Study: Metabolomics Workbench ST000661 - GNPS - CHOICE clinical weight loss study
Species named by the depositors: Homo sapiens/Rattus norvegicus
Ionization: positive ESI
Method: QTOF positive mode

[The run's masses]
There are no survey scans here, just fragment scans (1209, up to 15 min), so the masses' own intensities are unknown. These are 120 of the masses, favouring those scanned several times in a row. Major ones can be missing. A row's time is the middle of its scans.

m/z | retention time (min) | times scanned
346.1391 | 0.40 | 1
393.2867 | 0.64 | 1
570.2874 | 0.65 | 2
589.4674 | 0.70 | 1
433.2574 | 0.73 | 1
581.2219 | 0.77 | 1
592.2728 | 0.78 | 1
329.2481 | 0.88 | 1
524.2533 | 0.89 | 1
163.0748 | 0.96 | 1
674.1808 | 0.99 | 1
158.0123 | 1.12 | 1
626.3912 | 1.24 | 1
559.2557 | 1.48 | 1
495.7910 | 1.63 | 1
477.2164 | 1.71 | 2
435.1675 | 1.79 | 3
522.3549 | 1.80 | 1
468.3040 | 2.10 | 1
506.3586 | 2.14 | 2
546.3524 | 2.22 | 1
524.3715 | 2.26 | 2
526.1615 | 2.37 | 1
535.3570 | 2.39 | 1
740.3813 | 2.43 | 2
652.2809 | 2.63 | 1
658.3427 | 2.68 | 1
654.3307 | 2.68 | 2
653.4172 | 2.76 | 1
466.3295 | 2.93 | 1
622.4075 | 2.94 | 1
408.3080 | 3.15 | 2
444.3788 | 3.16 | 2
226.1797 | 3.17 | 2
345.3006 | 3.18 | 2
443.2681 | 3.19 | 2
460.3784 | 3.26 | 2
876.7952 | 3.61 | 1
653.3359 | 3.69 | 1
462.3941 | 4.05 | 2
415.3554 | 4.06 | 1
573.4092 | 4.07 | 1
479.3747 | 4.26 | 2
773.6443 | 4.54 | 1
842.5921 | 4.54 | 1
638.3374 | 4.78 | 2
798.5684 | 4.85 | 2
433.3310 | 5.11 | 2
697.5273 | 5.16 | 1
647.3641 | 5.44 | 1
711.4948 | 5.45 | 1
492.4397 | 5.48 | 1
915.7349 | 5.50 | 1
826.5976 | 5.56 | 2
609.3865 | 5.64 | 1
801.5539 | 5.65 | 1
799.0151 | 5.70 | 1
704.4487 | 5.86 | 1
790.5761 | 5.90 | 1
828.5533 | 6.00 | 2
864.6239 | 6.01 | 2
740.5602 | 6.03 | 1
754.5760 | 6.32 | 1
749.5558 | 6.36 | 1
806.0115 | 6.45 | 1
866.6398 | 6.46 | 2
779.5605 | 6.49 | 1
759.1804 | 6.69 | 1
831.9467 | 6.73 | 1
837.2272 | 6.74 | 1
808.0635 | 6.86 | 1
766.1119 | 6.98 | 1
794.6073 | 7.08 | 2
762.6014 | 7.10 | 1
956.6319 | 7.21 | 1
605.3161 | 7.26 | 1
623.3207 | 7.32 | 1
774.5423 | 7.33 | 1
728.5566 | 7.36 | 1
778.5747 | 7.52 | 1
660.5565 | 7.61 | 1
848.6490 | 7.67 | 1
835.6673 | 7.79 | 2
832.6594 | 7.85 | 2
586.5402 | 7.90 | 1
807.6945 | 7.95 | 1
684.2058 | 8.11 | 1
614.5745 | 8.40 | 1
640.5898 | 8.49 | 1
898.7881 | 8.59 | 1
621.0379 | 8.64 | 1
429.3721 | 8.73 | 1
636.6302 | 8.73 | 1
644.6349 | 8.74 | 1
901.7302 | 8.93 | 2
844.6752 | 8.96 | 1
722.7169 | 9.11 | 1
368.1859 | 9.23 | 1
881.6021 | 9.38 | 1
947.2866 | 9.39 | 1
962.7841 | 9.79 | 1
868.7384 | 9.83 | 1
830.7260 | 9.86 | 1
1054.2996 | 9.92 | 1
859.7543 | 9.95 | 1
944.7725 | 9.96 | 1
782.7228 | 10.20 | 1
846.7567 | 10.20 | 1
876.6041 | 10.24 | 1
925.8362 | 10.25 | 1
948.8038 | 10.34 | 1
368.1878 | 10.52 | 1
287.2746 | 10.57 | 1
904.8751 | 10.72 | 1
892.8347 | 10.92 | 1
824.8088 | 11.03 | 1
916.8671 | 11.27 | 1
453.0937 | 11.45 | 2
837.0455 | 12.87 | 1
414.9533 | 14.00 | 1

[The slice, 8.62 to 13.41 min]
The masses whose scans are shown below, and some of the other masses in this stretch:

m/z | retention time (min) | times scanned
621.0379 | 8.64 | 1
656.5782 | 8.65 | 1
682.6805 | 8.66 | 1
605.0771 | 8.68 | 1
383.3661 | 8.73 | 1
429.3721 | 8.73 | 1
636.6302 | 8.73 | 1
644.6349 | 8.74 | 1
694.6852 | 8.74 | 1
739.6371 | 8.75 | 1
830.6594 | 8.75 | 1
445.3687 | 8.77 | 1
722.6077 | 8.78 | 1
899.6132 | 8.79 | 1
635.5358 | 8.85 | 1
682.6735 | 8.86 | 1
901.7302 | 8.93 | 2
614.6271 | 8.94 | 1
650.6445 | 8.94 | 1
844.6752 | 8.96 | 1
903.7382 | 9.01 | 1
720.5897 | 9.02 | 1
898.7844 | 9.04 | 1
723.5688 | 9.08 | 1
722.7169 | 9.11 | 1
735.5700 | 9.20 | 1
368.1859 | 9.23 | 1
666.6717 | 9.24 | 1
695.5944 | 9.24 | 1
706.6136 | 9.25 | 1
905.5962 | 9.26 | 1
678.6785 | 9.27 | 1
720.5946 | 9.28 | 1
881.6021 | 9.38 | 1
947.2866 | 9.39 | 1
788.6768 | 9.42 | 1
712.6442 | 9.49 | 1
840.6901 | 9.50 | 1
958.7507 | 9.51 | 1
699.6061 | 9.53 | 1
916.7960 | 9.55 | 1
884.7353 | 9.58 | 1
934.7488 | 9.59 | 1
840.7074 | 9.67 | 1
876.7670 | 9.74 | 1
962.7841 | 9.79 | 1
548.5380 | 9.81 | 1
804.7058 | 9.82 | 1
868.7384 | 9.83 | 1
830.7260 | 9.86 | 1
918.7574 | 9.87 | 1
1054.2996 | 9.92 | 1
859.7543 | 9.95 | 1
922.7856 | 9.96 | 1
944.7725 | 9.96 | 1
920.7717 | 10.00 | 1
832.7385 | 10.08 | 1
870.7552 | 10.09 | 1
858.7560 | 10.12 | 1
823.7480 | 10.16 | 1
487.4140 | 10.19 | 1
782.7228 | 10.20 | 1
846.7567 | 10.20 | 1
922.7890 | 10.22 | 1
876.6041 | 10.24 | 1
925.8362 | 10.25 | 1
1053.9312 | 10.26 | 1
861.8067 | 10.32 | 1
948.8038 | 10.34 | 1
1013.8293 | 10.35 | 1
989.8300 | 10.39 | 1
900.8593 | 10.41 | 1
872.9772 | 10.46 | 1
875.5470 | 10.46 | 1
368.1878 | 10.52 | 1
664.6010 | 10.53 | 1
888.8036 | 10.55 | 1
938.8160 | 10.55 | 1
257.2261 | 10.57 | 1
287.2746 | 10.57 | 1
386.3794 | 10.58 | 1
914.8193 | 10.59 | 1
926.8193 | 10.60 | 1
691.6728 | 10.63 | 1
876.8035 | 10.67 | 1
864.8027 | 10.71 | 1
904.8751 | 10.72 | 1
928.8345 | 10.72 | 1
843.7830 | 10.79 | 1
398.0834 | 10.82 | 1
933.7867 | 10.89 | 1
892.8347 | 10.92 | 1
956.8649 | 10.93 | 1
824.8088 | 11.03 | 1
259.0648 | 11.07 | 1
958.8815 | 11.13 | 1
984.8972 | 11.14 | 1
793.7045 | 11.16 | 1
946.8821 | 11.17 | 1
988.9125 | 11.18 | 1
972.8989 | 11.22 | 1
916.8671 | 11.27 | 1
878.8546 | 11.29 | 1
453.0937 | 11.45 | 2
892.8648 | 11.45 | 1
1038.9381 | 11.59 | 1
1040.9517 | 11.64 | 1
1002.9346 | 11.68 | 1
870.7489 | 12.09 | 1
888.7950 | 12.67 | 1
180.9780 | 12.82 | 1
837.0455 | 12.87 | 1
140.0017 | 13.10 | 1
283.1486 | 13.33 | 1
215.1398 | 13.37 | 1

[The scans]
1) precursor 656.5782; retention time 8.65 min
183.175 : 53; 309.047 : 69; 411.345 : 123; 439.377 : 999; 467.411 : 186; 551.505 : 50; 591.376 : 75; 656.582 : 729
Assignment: Best ion formula, uncertain: C39H78NO6+.
Annotated peaks: 183.175: C12H23O+ | 411.345: C25H47O4+ | 439.377: C27H51O4+ | 467.411: C29H55O4+ | 551.505: C35H67O4+ | 656.582: C39H78NO6+ precursor

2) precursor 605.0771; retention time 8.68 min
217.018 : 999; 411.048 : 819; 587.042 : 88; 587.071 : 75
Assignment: Formula candidates: C18H27N2O17P2+, score 0.14.

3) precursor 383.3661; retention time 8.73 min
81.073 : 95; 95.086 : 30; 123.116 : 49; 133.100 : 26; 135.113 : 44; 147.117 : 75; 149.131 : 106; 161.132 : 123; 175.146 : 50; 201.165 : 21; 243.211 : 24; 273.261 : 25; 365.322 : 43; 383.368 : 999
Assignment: Best ion formula, uncertain: C28H47+. This scan alone may not settle the call.

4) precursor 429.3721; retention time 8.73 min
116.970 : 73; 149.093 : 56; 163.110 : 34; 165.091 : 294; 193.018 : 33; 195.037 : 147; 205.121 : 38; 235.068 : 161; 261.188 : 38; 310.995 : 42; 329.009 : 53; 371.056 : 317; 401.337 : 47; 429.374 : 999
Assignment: Best ion formula, uncertain: C29H49O2+. This scan alone may not settle the call.

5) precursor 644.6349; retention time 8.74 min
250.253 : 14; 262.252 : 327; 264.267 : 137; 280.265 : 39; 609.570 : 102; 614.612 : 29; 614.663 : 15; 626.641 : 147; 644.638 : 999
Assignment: [M+H-H2O]+ of Cer 43:2;O2, C43H83NO3 (rule-based lipid annotation).
Annotated peaks: 250.253: C17H32N+ | 262.252: C18H32N+ | 264.267: C18H34N+ | 280.265: C18H34NO+ | 644.638: C43H82NO2+ precursor

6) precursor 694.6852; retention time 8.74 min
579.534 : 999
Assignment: Likely inorganic or metal-containing ion.

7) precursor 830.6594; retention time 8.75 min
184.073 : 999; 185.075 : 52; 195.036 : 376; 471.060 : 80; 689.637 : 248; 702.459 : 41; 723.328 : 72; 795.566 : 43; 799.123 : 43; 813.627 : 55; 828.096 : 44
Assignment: Composition C47H93NO8P+; not identified further. Class: Glycerophospholipids. This scan alone may not settle the call.
Annotated peaks: 184.073: C5H15NO4P+

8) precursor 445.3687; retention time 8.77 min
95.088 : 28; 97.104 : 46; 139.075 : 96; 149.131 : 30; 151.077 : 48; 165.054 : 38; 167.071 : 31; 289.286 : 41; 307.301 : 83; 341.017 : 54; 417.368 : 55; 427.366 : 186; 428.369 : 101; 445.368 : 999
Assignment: Best ion formula, uncertain: C29H49O3+.

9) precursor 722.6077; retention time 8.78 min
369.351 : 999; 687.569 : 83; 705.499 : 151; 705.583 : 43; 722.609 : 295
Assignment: Likely the lipid CE 20:4;O2 (C47H76O4, [M+NH4]+).
Annotated peaks: 369.351: C27H45+ | 687.569: C47H75O3+ | 705.583: C47H77O4+ | 722.609: C47H80NO4+ precursor

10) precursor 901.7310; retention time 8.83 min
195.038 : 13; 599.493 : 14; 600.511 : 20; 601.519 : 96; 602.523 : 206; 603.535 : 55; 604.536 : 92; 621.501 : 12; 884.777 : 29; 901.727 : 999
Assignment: Best ion formula, uncertain: C57H98NaO6+.

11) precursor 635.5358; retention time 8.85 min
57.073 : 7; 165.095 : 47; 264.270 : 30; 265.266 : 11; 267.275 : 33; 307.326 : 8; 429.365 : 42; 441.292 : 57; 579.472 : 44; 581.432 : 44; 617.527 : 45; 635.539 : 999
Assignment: Neutral losses: H2O to 617.527, C4H8 to 579.472.

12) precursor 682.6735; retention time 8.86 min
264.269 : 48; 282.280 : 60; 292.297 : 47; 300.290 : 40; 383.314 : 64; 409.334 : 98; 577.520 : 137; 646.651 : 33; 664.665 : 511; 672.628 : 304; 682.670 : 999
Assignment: Ion C43H88NO4+, likely [M+H]+ of C43H87NO4; structure open.

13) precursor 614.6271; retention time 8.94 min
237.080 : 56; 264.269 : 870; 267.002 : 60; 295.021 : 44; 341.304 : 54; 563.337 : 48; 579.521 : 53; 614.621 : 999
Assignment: Best ion formula, uncertain: C42H80NO+. This scan alone may not settle the call.
Annotated peaks: 264.269: C18H34N+ | 614.621: C42H80NO+ precursor

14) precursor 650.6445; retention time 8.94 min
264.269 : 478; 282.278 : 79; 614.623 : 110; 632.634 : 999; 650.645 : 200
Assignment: Cer 18:1;O2/24:0, C42H83NO3, [M+H]+; ceramide by its class-specific fragments.
Annotated peaks: 264.269: C18H34N+ | 282.278: C18H36NO+ | 614.623: C42H80NO+ | 632.634: C42H82NO2+ | 650.645: C42H84NO3+ precursor

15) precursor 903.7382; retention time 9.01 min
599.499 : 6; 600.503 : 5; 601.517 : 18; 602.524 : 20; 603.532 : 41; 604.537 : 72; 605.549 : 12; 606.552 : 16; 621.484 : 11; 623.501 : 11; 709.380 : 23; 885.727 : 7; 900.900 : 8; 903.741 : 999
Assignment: Composition C57H100NaO6+; not identified further. Another ion of the same compound would help confirm this.

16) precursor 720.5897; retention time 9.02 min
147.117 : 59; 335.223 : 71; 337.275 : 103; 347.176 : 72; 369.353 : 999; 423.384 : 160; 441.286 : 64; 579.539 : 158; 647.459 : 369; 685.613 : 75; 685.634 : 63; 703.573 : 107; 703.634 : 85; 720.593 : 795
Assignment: [M+NH4]+ of C47H74O4, probably CCCCCC(O)C=CC1C(=O)C=CC1CC=CCCCC(=O)OC1CCC2(C)C(=CCC3C2CCC2(C)C(C(C)CCCC(C)C)CCC32)C1. Class: Steroids and steroid derivatives.
Annotated peaks: 147.117: C11H15+ | 335.223: C20H31O4+ | 337.275: C21H37O3+ | 369.353: C27H45+ | 423.384: C27H51O3+ | 579.539: C40H69NO+• | 720.593: C47H78NO4+ precursor
Ranked candidates for C47H74O4 [M+NH4]+: CCCCCC(O)C=CC1C(=O)C=CC1CC=CCCCC(=O)OC1CCC2(C)C(=CCC3C2CCC2(C)C(C(C)CCCC(C)C)CCC32)C1, p=0.72 | other, p=0.28

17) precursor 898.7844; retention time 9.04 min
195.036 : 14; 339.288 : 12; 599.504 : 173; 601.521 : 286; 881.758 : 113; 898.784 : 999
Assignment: Lipid: TG 54:5 (C57H100O6, [M+NH4]+).
Annotated peaks: 339.288: C21H39O3+ | 599.504: C39H67O4+ | 601.521: C39H69O4+ | 881.758: C57H101O6+ | 898.784: C57H104NO6+ precursor

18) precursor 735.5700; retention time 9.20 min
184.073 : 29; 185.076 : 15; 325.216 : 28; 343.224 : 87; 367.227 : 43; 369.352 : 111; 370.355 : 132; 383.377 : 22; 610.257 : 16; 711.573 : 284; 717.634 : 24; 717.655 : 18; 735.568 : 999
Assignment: A weak lead: CE 22:6;O, C49H76O3, [M+Na]+.
Annotated peaks: 325.216: C22H29O2+ | 343.224: C20H32NaO3+ | 369.352: C27H45+ | 735.568: C49H76NaO3+ precursor

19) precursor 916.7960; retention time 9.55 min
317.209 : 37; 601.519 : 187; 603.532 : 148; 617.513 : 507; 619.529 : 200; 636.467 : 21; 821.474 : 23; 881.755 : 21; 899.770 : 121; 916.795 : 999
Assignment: Ion C57H106NO7+, likely [M+NH4]+ of C57H102O7; structure open. Class: Glycerolipids.
Annotated peaks: 601.519: C39H69O4+ | 603.532: C39H71O4+ | 617.513: C39H69O5+ | 619.529: C39H71O5+ | 881.755: C57H101O6+ | 899.770: C57H103O7+ | 916.795: C57H106NO7+ precursor

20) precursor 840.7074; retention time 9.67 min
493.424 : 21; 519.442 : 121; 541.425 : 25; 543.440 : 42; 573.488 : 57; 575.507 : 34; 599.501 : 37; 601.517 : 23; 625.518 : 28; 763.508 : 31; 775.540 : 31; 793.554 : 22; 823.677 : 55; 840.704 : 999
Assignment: Composition C53H94NO6+; not identified further. Class: Glycerolipids.
Annotated peaks: 493.424: C31H57O4+ | 519.442: C33H59O4+ | 541.425: C35H57O4+ | 543.440: C35H59O4+ | 573.488: C37H65O4+ | 599.501: C39H67O4+ | 601.517: C39H69O4+ | 625.518: C41H69O4+ | 823.677: C53H91O6+ | 840.704: C53H94NO6+ precursor

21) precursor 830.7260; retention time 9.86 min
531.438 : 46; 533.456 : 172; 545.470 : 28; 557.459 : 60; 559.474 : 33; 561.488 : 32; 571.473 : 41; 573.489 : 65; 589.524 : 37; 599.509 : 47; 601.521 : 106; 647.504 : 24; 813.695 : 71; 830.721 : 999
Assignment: Composition C52H96NO6+; not identified further. Class: Glycerolipids.
Annotated peaks: 531.438: C34H59O4+ | 533.456: C34H61O4+ | 557.459: C36H61O4+ | 559.474: C36H63O4+ | 561.488: C36H65O4+ | 571.473: C37H63O4+ | 573.489: C37H65O4+ | 601.521: C39H69O4+ | 813.695: C52H93O6+ | 830.721: C52H96NO6+ precursor

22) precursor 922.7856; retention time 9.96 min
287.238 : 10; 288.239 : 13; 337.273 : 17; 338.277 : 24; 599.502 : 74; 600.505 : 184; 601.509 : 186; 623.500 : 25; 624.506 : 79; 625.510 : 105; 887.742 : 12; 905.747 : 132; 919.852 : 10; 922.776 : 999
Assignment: Unknown.

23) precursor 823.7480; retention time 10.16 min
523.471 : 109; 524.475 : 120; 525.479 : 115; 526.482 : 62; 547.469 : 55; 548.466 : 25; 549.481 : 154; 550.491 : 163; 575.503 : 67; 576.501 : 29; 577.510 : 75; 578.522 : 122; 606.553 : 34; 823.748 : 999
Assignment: Best ion formula, uncertain: C50H99N2O6+.
Annotated peaks: 523.471: C33H63O4+ | 526.482: C32H64NO4+ | 547.469: C30H63N2O6+ | 549.481: C30H65N2O6+ | 575.503: C32H67N2O6+ | 577.510: C36H67NO4+• | 823.748: C50H99N2O6+ precursor

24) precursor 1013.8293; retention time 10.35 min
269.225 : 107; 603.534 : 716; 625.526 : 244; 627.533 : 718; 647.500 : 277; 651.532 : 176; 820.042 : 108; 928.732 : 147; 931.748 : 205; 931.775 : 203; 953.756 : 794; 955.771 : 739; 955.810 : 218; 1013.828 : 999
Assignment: Best ion formula, uncertain: C65H109N2O6+. Another ion of the same compound would help confirm this.
Annotated peaks: 269.225: C20H29+ | 928.732: C59H96N2O6+• | 931.748: C59H99N2O6+ | 931.775: C61H103O6+ | 953.756: C63H101O6+ | 955.771: C63H103O6+ | 955.810: C64H107O5+ | 1013.828: C65H109N2O6+ precursor

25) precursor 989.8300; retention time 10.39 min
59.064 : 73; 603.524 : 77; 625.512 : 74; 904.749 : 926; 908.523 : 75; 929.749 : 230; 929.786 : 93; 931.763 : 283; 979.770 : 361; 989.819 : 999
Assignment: Best ion formula, uncertain: C63H109N2O6+. Another ion of the same compound would help confirm this.
Annotated peaks: 603.524: C41H67N2O+ | 625.512: C36H69N2O6+ | 929.749: C60H99NO6+• | 929.786: C61H103NO5+• | 931.763: C60H101NO6+• | 989.819: C63H109N2O6+ precursor

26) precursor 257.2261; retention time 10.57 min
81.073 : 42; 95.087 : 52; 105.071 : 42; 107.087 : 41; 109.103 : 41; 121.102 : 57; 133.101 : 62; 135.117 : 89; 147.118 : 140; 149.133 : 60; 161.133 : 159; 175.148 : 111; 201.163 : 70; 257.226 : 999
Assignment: Composition C19H29+; not identified further. Class: Steroids and steroid derivatives.
Annotated peaks: 95.087: C7H11+ | 105.071: C8H9+ | 133.101: C10H13+ | 135.117: C10H15+ | 147.118: C11H15+ | 149.133: C11H17+ | 161.133: C12H17+ | 175.148: C13H19+ | 257.226: C19H29+ precursor
Ranked candidates: Androstane-3,17-diol, CC12CCC3C(CCC4CC(O)CCC43C)C1CCC2O as [M+H-2H2O]+, p=0.17 | CC12CCCC1C1CC=C3CC(O)CCC3(C)C1CC2 as [M+H-H2O]+, p=0.09 | CC12CCCC=C1CCC1C2CCC2(C)C(O)CCC12 as [M+H-H2O]+, p=0.09 | other, p=0.65

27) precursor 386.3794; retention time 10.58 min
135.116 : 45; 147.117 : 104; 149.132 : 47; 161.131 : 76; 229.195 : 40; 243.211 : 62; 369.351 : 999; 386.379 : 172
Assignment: Composition C27H48N+; not identified further. Class: Steroids and steroid derivatives.
Annotated peaks: 147.117: C11H15+ | 149.132: C11H17+ | 229.195: C17H25+ | 243.211: C18H27+ | 369.351: C27H45+ | 386.379: C27H48N+ precursor

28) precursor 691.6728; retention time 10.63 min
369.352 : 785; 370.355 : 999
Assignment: Formula candidates: C44H87N2O3+, score 0.69. If right, neutral C44H86N2O3, [M+H]+.

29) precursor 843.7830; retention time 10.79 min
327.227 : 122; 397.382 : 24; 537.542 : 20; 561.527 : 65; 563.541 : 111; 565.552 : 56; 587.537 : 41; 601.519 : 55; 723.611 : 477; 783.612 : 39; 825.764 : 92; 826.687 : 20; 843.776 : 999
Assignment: Best ion formula, uncertain: C55H103O5+.

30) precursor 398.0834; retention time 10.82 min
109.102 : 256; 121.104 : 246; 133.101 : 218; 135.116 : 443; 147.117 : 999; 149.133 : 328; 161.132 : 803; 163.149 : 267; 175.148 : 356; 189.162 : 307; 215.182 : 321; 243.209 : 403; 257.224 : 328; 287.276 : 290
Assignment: Best ion formula, uncertain: C18H21ClNO5S+.

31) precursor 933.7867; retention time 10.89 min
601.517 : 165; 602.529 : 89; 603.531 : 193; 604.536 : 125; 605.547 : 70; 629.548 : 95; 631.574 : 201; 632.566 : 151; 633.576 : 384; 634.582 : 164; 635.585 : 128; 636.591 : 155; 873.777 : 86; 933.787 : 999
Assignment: Best ion formula, uncertain: C61H105O6+. Another ion of the same compound would help confirm this.

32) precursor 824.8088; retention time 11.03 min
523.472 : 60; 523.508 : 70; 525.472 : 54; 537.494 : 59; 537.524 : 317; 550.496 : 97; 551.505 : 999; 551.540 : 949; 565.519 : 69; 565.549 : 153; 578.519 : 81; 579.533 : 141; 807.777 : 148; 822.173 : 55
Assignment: Composition C52H106NO5+; not identified further. Class: Glycerolipids.
Annotated peaks: 523.508: C34H67O3+ | 537.524: C35H69O3+ | 551.540: C36H71O3+ | 807.777: C52H103O5+

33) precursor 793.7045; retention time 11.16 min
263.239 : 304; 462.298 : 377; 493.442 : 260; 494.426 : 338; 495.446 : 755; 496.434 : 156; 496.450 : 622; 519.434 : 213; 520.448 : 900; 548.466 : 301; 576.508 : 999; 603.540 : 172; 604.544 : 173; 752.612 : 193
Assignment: Best ion formula, uncertain: C48H93N2O6+.
Annotated peaks: 496.434: C30H58NO4+ | 519.434: C28H59N2O6+ | 548.466: C34H62NO4+ | 604.544: C39H72O4+•

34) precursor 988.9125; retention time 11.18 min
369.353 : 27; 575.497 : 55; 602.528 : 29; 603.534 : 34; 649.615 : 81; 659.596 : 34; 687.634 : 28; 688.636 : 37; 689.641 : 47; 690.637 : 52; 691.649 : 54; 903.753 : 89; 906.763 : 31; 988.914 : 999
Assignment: Best ion formula, uncertain: C63H120NO6+. The selected precursor is its M+2 isotope peak.

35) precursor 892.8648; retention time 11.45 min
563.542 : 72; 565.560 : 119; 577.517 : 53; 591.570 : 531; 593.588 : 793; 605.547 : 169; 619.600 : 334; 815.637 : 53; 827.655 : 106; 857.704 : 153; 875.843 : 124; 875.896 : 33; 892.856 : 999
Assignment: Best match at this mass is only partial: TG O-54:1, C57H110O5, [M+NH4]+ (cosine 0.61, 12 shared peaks).

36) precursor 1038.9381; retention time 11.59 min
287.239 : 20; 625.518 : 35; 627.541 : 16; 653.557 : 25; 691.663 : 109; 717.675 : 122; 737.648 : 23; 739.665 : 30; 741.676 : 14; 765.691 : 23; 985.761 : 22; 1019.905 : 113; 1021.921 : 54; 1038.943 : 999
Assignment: Best ion formula, uncertain: C67H124NO6+.
Annotated peaks: 287.239: C20H31O+ | 625.518: C41H69O4+ | 717.675: C47H89O4+ | 737.648: C49H85O4+ | 739.665: C49H87O4+ | 741.676: C49H89O4+ | 1021.921: C67H121O6+ | 1038.943: C67H124NO6+ precursor

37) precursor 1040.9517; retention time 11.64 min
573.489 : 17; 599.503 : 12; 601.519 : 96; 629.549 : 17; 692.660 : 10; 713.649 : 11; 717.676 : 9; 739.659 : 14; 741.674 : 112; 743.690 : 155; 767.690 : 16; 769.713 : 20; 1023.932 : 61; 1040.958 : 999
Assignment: Best ion formula, uncertain: C67H126NO6+.
Annotated peaks: 573.489: C37H65O4+ | 599.503: C39H67O4+ | 601.519: C39H69O4+ | 629.549: C41H73O4+ | 692.660: C44H86NO4+ | 713.649: C47H85O4+ | 717.676: C47H89O4+ | 739.659: C49H87O4+ | 741.674: C49H89O4+ | 743.690: C49H91O4+ | 767.690: C51H91O4+ | 1023.932: C67H123O6+ | 1040.958: C67H126NO6+ precursor

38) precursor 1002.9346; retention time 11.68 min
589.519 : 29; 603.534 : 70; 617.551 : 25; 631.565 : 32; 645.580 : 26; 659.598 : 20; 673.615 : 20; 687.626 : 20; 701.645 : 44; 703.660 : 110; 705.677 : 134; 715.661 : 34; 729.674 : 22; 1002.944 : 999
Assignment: Best ion formula, uncertain: C64H124NO6+.
Annotated peaks: 589.519: C38H69O4+ | 603.534: C39H71O4+ | 617.551: C40H73O4+ | 631.565: C41H75O4+ | 645.580: C42H77O4+ | 659.598: C43H79O4+ | 673.615: C44H81O4+ | 687.626: C45H83O4+ | 701.645: C46H85O4+ | 703.660: C46H87O4+ | 705.677: C46H89O4+ | 715.661: C47H87O4+ | 729.674: C48H89O4+ | 1002.944: C64H124NO6+ precursor

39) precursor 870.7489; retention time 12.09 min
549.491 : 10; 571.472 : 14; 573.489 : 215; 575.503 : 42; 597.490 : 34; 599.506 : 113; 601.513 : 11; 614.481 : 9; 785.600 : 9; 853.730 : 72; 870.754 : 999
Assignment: Ion C55H100NO6+, likely [M+NH4]+ of C55H96O6; structure open. Class: Glycerolipids.
Annotated peaks: 549.491: C35H65O4+ | 571.472: C37H63O4+ | 573.489: C37H65O4+ | 575.503: C37H67O4+ | 597.490: C39H65O4+ | 599.506: C39H67O4+ | 614.481: C38H64NO5+ | 853.730: C55H97O6+ | 870.754: C55H100NO6+ precursor

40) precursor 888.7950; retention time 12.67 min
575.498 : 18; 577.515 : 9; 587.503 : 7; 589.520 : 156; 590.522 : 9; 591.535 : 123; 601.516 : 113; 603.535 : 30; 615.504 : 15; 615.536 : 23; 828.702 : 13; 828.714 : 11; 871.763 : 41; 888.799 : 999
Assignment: Ion C56H106NO6+, likely [M+NH4]+ of C56H102O6; structure open. Class: Glycerolipids.
Annotated peaks: 587.503: C38H67O4+ | 589.520: C38H69O4+ | 591.535: C38H71O4+ | 601.516: C39H69O4+ | 603.535: C39H71O4+ | 615.536: C40H71O4+ | 888.799: C56H106NO6+ precursor

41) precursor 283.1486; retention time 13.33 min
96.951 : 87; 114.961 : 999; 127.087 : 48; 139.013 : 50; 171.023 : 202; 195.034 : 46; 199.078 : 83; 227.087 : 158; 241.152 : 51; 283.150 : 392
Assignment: Neutral losses: C4H8 to 227.087.

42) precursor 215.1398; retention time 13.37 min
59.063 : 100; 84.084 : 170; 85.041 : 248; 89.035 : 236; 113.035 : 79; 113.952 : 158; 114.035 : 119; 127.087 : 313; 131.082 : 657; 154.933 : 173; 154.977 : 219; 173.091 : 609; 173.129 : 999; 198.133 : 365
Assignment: Formula candidates: C10H19N2O3+, score 0.33. Neutral losses: C2H2O to 173.129. Low-mass fragments fit 113.035 C4H5N2O2+.

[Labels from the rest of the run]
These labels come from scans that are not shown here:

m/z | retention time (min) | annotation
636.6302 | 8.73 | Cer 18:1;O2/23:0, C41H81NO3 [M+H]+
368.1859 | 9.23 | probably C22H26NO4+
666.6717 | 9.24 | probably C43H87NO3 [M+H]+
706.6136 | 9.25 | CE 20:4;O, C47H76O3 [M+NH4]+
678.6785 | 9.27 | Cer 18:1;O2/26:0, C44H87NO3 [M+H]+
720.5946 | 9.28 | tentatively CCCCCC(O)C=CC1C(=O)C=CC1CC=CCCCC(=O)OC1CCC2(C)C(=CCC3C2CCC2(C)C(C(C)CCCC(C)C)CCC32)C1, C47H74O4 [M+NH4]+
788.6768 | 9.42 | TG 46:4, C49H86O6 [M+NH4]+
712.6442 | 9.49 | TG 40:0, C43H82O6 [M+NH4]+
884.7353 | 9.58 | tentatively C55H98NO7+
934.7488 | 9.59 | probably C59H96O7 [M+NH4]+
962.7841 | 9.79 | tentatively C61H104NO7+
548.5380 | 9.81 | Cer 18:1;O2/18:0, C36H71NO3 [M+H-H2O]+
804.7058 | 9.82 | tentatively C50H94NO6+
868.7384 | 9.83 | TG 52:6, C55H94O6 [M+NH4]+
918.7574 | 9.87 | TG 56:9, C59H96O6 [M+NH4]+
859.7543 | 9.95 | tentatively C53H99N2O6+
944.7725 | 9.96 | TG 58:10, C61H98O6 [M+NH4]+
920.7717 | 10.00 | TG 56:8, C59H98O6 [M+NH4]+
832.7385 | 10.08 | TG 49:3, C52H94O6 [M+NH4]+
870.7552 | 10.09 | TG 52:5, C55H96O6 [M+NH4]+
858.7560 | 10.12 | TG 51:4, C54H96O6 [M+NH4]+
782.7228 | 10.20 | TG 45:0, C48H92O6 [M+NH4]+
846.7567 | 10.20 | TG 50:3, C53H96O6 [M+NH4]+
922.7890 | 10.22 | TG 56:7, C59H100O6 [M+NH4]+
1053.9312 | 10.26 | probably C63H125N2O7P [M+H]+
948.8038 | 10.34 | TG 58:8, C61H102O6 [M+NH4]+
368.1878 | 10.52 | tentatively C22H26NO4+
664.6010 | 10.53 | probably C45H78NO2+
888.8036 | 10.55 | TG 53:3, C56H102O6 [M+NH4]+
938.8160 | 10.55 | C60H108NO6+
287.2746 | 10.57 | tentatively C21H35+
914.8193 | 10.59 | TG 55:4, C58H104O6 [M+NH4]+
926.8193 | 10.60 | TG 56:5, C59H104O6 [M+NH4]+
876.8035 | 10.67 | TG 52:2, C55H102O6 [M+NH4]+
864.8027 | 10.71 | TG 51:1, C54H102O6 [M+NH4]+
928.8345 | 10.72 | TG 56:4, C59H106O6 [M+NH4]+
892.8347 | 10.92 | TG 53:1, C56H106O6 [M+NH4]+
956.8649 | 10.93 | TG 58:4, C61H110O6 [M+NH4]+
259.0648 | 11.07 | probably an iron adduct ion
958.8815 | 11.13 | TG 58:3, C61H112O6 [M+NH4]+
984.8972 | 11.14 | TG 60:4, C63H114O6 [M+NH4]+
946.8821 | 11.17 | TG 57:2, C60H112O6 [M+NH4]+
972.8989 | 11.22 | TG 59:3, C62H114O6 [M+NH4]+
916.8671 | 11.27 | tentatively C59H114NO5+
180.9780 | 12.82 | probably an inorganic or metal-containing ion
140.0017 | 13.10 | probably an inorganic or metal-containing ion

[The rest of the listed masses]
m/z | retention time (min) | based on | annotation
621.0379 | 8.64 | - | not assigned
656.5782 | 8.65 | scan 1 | tentatively C39H78NO6+
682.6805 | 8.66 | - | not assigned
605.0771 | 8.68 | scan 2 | not assigned
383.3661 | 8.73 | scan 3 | tentatively C28H47+
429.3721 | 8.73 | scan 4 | tentatively C29H49O2+
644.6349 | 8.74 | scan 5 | Cer 43:2;O2, C43H83NO3 [M+H-H2O]+
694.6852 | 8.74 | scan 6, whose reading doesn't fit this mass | not assigned
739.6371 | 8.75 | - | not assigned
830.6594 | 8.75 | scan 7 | probably C47H93NO8P+
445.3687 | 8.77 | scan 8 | tentatively C29H49O3+
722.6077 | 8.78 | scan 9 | likely CE 20:4;O2, C47H76O4 [M+NH4]+
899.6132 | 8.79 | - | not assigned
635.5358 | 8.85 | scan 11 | not assigned
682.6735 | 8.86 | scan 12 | probably C43H87NO4 [M+H]+
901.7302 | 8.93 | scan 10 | tentatively C57H98NaO6+
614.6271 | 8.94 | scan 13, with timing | probably [M+H-2H2O]+ of the molecule that gives 650.6445 (Cer 18:1;O2/24:0)
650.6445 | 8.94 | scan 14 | Cer 18:1;O2/24:0, C42H83NO3 [M+H]+
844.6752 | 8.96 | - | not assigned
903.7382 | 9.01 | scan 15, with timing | probably [M+Na]+ of the molecule that gives 898.7844 (TG 54:5)
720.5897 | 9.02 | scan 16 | likely CCCCCC(O)C=CC1C(=O)C=CC1CC=CCCCC(=O)OC1CCC2(C)C(=CCC3C2CCC2(C)C(C(C)CCCC(C)C)CCC32)C1, C47H74O4 [M+NH4]+
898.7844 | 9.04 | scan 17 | TG 54:5, C57H100O6 [M+NH4]+
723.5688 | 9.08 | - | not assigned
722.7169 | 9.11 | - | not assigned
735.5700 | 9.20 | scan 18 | tentatively CE 22:6;O, C49H76O3 [M+Na]+
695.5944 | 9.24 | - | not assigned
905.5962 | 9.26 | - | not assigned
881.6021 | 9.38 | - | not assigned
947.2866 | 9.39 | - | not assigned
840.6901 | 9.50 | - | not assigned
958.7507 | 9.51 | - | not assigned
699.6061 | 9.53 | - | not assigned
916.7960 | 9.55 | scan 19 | probably C57H102O7 [M+NH4]+
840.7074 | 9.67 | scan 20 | C53H94NO6+
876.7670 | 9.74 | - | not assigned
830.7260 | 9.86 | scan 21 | C52H96NO6+
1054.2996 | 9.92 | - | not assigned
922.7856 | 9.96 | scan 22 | not assigned
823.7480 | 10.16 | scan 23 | tentatively C50H99N2O6+
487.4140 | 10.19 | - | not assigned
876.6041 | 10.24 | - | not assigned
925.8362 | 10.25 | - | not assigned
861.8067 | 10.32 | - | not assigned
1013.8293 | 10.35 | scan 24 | tentatively C65H109N2O6+
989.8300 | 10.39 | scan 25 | tentatively C63H109N2O6+
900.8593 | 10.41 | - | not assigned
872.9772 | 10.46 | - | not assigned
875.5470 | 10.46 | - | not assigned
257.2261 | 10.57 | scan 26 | C19H29+
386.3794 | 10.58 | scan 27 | C27H48N+
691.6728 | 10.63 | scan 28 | not assigned
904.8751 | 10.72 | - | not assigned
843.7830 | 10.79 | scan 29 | tentatively C55H103O5+
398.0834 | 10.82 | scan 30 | tentatively C18H21ClNO5S+
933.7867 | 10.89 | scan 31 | tentatively C61H105O6+
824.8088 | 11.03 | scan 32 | C52H106NO5+
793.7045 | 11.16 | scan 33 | tentatively C48H93N2O6+
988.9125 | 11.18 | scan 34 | perhaps an isotope peak of C63H120NO6+
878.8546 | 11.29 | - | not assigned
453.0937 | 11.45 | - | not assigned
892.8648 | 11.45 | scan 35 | not assigned
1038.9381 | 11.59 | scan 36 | tentatively C67H124NO6+
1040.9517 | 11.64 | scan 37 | tentatively C67H126NO6+
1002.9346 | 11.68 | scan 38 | tentatively C64H124NO6+
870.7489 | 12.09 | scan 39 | probably C55H96O6 [M+NH4]+
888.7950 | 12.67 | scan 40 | probably C56H102O6 [M+NH4]+
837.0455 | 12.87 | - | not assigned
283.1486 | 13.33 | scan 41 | not assigned
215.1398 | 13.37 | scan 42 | not assigned

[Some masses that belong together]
- At 8.94 min, 2 masses probably come from one molecule, Cer 18:1;O2/24:0 (C42H83NO3): 650.6445 [M+H]+ and 614.6271 [M+H-2H2O]+.
- At 9.04 min, 2 masses probably come from one molecule, TG 54:5 (C57H100O6): 898.7844 [M+NH4]+ and 903.7382 [M+Na]+.